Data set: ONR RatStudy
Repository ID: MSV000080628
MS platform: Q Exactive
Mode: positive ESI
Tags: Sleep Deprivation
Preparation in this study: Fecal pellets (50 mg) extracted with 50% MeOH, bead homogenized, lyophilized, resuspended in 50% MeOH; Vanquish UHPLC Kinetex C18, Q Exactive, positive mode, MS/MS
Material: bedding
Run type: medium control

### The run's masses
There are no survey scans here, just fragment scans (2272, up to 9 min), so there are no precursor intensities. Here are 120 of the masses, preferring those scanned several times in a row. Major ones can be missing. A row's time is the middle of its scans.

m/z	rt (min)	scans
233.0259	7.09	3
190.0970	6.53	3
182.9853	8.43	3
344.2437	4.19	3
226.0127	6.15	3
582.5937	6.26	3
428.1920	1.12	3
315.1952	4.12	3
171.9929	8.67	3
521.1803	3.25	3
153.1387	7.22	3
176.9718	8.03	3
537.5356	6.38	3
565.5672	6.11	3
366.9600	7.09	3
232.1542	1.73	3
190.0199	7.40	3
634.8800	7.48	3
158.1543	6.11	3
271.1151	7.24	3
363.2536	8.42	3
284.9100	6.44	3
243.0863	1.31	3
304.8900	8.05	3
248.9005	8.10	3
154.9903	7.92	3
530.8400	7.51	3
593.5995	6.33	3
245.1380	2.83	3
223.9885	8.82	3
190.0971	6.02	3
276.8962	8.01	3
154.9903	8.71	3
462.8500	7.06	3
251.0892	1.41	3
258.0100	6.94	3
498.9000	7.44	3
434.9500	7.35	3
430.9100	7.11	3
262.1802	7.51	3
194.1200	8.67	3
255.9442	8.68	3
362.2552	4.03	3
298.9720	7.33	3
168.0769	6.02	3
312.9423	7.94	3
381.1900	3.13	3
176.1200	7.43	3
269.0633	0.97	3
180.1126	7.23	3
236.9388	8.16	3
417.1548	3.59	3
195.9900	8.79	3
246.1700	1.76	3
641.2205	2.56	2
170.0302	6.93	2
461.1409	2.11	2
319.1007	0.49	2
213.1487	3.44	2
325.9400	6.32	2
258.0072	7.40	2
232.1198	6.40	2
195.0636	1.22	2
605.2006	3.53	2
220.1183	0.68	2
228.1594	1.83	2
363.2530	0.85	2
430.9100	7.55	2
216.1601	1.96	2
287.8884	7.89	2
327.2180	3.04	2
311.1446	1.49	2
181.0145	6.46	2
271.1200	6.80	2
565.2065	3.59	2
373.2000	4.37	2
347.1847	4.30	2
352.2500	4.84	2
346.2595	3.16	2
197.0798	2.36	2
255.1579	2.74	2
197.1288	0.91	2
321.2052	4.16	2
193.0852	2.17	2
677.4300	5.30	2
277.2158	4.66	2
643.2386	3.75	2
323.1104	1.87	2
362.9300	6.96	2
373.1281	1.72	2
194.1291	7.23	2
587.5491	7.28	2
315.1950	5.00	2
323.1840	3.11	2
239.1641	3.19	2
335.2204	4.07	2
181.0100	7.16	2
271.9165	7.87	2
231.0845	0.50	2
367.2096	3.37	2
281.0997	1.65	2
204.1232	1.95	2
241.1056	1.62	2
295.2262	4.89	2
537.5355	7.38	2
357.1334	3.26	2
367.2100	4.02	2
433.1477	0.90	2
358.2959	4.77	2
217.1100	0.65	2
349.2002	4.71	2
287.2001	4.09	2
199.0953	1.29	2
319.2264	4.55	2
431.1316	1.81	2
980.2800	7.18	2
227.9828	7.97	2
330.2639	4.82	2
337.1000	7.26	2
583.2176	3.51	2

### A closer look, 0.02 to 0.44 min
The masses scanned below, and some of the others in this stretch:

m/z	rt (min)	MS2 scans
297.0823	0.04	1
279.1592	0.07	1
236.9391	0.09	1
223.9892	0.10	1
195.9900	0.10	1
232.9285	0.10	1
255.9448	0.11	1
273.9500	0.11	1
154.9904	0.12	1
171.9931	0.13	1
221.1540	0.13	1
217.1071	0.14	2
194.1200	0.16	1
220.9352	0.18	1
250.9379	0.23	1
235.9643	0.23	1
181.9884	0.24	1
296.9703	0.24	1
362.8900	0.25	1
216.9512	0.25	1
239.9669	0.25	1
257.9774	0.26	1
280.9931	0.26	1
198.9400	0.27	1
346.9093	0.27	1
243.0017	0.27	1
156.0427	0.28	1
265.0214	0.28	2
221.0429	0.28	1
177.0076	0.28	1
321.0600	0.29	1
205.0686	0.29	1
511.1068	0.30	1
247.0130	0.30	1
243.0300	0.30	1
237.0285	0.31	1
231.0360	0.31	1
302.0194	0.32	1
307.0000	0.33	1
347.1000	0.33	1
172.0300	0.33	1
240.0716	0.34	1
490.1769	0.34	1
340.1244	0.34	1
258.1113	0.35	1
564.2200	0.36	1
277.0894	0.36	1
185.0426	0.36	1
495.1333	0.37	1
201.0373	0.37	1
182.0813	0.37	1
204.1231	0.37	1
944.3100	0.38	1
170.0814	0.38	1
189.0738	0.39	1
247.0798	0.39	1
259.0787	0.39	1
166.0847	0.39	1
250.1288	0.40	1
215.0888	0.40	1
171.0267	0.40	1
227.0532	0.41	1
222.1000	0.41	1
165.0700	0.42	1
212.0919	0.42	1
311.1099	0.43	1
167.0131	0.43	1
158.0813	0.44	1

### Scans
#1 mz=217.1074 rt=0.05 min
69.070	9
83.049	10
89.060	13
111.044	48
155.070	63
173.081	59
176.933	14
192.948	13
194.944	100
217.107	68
Best ion formula, uncertain: C10H17O5+. This scan alone may not settle the call.

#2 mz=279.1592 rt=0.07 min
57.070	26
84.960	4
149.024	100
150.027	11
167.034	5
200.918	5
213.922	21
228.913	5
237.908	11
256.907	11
Fragment formulas: 167.034 C8H7O4+, 149.024 C8H5O3+, 57.070 C4H9+. Ion C16H23O4+, likely [M+H]+ of C16H22O4; structure open. Likely class: Benzene and substituted derivatives.

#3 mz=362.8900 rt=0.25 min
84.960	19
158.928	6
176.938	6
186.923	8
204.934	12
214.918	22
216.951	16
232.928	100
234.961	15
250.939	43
Likely inorganic or metal-containing ion.

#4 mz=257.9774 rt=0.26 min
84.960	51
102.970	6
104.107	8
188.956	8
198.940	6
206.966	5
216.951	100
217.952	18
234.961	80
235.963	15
Likely inorganic or metal-containing ion.

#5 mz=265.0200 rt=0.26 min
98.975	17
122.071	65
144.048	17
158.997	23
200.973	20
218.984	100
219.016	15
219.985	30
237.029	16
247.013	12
Likely inorganic or metal-containing ion. This scan alone may not settle the call.

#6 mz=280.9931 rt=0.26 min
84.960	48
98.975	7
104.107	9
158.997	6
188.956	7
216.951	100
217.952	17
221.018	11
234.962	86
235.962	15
Likely inorganic or metal-containing ion.

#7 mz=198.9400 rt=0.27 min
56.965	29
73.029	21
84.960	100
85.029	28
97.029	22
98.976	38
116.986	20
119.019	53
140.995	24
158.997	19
No formula scored well. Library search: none.

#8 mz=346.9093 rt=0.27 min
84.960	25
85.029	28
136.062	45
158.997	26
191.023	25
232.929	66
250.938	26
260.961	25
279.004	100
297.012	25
Fragments with one fitting formula: 85.029 C4H5O2+. No formula scored well. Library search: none.

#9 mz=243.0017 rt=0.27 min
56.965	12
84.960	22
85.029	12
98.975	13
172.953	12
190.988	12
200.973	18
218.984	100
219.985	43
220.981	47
Likely inorganic or metal-containing ion.

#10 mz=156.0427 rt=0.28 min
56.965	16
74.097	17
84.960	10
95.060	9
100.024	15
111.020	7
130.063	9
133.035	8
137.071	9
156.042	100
Neutral losses: CH3NO to 111.020. No formula scored well. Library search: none.

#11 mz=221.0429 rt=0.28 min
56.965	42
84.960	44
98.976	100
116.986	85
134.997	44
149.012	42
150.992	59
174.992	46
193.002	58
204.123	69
No formula scored well. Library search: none.

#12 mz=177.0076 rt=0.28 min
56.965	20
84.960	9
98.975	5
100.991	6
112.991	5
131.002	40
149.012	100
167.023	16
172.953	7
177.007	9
Reads as calcium adduct ion (CaC4H9O5+).

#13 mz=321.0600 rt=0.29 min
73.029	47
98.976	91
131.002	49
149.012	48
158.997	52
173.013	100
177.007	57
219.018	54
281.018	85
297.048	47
Likely metal adduct ion.

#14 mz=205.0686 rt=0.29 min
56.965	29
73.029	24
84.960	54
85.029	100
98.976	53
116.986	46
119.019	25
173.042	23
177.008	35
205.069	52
Neutral losses: CH4O to 173.042. Best ion formula, uncertain: C6H14NaO6+. Another ion of the same compound would help confirm this. Some main peaks are unassigned, so the spectrum may be mixed.

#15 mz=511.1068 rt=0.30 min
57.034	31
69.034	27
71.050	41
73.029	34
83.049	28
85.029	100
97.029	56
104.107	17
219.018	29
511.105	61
Ion C17H28KO15+, likely [M+K]+ of C17H28O15; structure open. Likely class: Organooxygen compounds. Another ion of the same compound would help confirm this.

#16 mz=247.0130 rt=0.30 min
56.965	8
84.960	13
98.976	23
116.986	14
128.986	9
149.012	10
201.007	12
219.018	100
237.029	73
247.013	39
Reads as calcium adduct ion (CaC7H11O7+).

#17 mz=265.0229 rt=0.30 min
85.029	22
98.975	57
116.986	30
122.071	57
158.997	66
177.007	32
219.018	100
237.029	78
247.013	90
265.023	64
Reads as calcium adduct ion (CaC7H13O8+).

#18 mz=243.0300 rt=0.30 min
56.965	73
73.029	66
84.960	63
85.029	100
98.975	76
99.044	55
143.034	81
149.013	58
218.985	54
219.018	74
Fragments with one fitting formula: 85.029 C4H5O2+, 73.029 C3H5O2+. No formula scored well. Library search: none.

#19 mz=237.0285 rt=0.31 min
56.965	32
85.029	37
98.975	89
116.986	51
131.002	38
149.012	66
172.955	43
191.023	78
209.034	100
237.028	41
Reads as calcium adduct ion (CaC6H13O7+).

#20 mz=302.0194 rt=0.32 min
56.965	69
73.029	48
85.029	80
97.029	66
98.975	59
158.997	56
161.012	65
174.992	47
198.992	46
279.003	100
Fragments with one fitting formula: 85.029 C4H5O2+, 73.029 C3H5O2+. No formula scored well. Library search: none.

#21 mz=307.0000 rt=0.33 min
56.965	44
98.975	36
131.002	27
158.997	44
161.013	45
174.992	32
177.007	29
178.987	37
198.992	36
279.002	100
No formula scored well. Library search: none.

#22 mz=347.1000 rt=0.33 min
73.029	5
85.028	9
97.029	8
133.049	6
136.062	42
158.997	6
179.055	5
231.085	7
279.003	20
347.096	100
Fragments with one fitting formula: 85.028 C4H5O2+, 73.029 C3H5O2+. No formula scored well. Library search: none.

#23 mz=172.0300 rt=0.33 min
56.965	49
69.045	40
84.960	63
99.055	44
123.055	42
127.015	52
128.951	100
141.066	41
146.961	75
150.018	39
Fragments with one fitting formula: 99.055 C4H7N2O+, 69.045 C3H5N2+. No formula scored well. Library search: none.

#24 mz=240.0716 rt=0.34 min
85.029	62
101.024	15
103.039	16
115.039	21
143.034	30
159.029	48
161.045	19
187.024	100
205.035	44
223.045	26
Assigned product ions: 187.024 C7H7O6+, 159.029 C6H7O5+, 85.029 C4H5O2+. Ion C7H14NO8+, likely [M+NH4]+ of C7H10O8; structure open.

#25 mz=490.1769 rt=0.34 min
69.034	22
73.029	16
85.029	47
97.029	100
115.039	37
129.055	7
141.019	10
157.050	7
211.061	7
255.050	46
Elutes with scan 15, and together they fit one molecule, C17H28O15, as [M+K]+ there and [M+NH4]+ here. So this ion is probably C17H32NO15+.

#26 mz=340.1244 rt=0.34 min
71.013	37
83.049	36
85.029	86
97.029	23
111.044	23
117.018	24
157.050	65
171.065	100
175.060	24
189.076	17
Fragments: 171.065 C8H11O4+, 85.029 C4H5O2+. Ion C12H22NO10+, likely [M+NH4]+ of C12H18O10; structure open.
Possible structures for C12H18O10 [M+NH4]+ (probability): Lepidimoic acid, CC1OC(O)C(OC2OC(C(=O)O)=CC(O)C2O)C(O)C1O: 0.17; CC(O)C(O)C(O)C(C=O)OC1OC(C(=O)O)=CC(O)C1O: 0.03; not listed: 0.80

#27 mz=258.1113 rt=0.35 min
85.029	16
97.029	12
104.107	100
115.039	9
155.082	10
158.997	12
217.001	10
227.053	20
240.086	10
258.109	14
Assigned product ions: 104.107 C5H14NO+, 85.029 C4H5O2+. Best ion formula, uncertain: C8H21NO6P+.

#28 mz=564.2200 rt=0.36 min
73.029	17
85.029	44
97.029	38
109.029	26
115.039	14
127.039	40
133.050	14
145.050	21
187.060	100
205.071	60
Fragments with one fitting formula: 115.039 C5H7O3+, 85.029 C4H5O2+, 73.029 C3H5O2+. Tentative formulas, best first: C24H39NO12P+ 0.29. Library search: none.

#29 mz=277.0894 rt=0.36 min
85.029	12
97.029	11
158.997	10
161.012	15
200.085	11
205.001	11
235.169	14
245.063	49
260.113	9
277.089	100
Neutral losses: CH4O to 245.063. Assigned product ions: 245.063 C8H14NaO7+, 97.029 C5H5O2+, 85.029 C4H5O2+. Ion C9H18NaO8+, likely [M+Na]+ of C9H18O8; structure open.

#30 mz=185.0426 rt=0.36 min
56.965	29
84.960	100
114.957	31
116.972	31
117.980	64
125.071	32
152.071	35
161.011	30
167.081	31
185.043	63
No formula scored well. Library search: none.

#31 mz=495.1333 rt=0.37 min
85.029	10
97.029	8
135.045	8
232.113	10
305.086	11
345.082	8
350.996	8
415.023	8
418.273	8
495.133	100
Elutes with scan 15, and the two masses fit one molecule, C17H28O15, as [M+K]+ there and [M+Na]+ here. The ion is then C17H28NaO15+.

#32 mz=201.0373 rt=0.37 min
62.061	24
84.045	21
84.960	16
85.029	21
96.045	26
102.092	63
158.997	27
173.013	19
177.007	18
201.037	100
Fragments with one fitting formula: 85.029 C4H5O2+. No formula scored well. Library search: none.

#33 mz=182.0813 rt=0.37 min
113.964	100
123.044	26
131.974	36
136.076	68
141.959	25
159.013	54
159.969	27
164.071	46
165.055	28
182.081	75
Neutral losses: NH3 to 165.055, H2O to 164.071, CH2O2 to 136.076. Fragment formulas: 164.071 C9H10NO2+, 136.076 C8H10NO+. Ion formula C9H12NO3+; adduct and structure open.

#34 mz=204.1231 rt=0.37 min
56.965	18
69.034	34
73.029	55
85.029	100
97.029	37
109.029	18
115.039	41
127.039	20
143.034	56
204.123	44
Fragments with one fitting formula: 115.039 C5H7O3+, 85.029 C4H5O2+, 73.029 C3H5O2+, 69.034 C4H5O+. No formula scored well. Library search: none.

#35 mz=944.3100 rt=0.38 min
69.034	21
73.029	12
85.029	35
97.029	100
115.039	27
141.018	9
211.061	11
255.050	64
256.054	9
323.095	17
Fragments with one fitting formula: 115.039 C5H7O3+, 85.029 C4H5O2+, 73.029 C3H5O2+. No formula scored well. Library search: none.

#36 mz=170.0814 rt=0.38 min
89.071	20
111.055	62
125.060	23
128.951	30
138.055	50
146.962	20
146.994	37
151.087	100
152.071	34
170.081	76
Neutral losses: H2O to 152.071, CH4O to 138.055, CH3NO to 125.060. Assigned ions: 152.071 C8H10NO2+, 138.055 C7H8NO2+. Ion C8H12NO3+, likely [M+H]+ of C8H11NO3; structure open.
Possible structures (probability): 6-hydroxydopamine, NCCc1cc(O)c(O)cc1O as [M+H]+: 0.07; 4-methoxy-5-methylcyclohexa-3,5-diene-1,2-dione, COC1=CC(=O)C(=O)C=C1C as [M+NH4]+: 0.03; not listed: 0.90

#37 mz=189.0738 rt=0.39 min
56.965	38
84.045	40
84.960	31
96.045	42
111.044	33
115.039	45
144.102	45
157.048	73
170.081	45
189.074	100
Neutral losses: CH4O to 157.048. Fragments with one fitting formula: 115.039 C5H7O3+, 84.045 C4H6NO+. No formula scored well. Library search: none.

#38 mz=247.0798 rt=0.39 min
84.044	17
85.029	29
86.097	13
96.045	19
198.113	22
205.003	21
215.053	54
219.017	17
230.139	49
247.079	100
Neutral losses: CH4O to 215.053. Fragments with one fitting formula: 85.029 C4H5O2+, 84.044 C4H6NO+. No formula scored well. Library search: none.

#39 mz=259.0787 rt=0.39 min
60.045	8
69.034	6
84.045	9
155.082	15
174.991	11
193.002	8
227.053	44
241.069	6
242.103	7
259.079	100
Neutral losses: H2O to 241.069, CH4O to 227.053. Fragments with one fitting formula: 84.045 C4H6NO+, 69.034 C4H5O+. No formula scored well. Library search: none.

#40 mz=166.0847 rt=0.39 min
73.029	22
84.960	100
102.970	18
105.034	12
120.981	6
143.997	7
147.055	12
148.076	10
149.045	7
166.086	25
Ion formula C9H12NO2+; adduct and structure open. Some main peaks are unassigned, so the spectrum may be mixed.

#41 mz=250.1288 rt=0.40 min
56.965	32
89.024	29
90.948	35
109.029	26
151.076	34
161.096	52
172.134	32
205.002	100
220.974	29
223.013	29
Ion formula C10H20NO6+; adduct and structure open. This scan alone may not settle the call.

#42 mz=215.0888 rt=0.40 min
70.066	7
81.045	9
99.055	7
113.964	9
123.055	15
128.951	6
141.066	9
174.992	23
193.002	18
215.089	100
Fragments with one fitting formula: 141.066 C6H9N2O2+, 99.055 C4H7N2O+, 81.045 C4H5N2+, 70.066 C4H8N+. No formula scored well. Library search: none.

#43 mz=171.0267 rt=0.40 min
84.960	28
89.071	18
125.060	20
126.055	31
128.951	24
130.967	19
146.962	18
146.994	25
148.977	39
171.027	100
Best ion formula, uncertain: C5H8NaO5+. This spectrum alone may not be enough to confirm it. Some main peaks are unassigned, so the spectrum may be mixed.

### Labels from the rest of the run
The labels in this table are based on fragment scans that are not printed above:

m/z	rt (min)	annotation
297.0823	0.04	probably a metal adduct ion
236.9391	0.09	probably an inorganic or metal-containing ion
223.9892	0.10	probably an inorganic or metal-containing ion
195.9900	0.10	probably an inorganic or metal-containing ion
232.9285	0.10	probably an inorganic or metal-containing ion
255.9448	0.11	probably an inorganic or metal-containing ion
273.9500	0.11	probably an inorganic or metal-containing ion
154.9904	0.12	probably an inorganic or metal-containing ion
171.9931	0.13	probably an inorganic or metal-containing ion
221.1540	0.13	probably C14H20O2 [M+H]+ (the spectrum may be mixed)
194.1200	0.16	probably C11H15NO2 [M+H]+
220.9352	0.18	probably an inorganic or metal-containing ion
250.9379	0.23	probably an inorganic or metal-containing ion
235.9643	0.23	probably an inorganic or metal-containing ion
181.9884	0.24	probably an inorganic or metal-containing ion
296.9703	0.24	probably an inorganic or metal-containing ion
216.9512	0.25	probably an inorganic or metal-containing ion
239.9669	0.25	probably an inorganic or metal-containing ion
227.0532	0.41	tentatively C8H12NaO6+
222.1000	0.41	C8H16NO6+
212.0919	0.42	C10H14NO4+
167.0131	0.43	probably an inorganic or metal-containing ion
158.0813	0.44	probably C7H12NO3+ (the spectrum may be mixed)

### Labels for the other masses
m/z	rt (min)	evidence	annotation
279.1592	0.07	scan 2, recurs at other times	probably C16H22O4 [M+H]+ (perhaps background, or a peak's tail)
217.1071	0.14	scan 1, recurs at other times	tentatively C10H17O5+ (perhaps background, or a peak's tail)
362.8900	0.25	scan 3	probably an inorganic or metal-containing ion
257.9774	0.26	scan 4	probably an inorganic or metal-containing ion
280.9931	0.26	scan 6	probably an inorganic or metal-containing ion
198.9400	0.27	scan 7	unknown
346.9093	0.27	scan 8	unknown
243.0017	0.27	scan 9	probably an inorganic or metal-containing ion
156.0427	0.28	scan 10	unknown
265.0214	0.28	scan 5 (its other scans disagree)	probably an inorganic or metal-containing ion
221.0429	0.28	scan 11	unknown
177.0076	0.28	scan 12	probably a calcium adduct ion
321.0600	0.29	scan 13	probably a metal adduct ion
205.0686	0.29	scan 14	tentatively C6H14NaO6+ (the spectrum may be mixed)
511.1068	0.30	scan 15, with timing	probably [M+K]+ of the molecule that gives 490.1769 (C17H28O15)
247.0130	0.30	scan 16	probably a calcium adduct ion
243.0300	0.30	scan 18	unknown
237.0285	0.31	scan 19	probably a calcium adduct ion
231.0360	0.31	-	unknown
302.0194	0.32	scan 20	unknown
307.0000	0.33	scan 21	unknown
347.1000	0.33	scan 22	unknown
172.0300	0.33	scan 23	unknown
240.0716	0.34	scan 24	probably C7H10O8 [M+NH4]+
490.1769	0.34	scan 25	probably C17H28O15 [M+NH4]+
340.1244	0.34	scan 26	probably C12H18O10 [M+NH4]+
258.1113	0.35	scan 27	tentatively C8H21NO6P+
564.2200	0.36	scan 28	unknown
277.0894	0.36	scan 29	probably C9H18O8 [M+Na]+
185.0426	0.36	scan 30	unknown
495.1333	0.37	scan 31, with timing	probably [M+Na]+ of the molecule that gives 490.1769 (C17H28O15)
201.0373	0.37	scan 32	unknown
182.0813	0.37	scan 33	probably C9H12NO3+
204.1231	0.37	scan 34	unknown
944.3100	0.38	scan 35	unknown
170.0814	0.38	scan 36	probably C8H11NO3 [M+H]+
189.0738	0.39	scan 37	unknown
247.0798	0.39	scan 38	unknown
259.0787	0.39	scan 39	unknown
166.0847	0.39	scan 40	probably C9H12NO2+ (the spectrum may be mixed)
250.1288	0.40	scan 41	probably C10H20NO6+
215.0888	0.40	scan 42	unknown
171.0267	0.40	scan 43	tentatively C5H8NaO5+ (the spectrum may be mixed)
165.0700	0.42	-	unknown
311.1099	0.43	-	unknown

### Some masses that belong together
- At 0.34 min, 3 masses probably come from one molecule, C17H28O15: 490.1769 [M+NH4]+, 495.1333 [M+Na]+ and 511.1068 [M+K]+.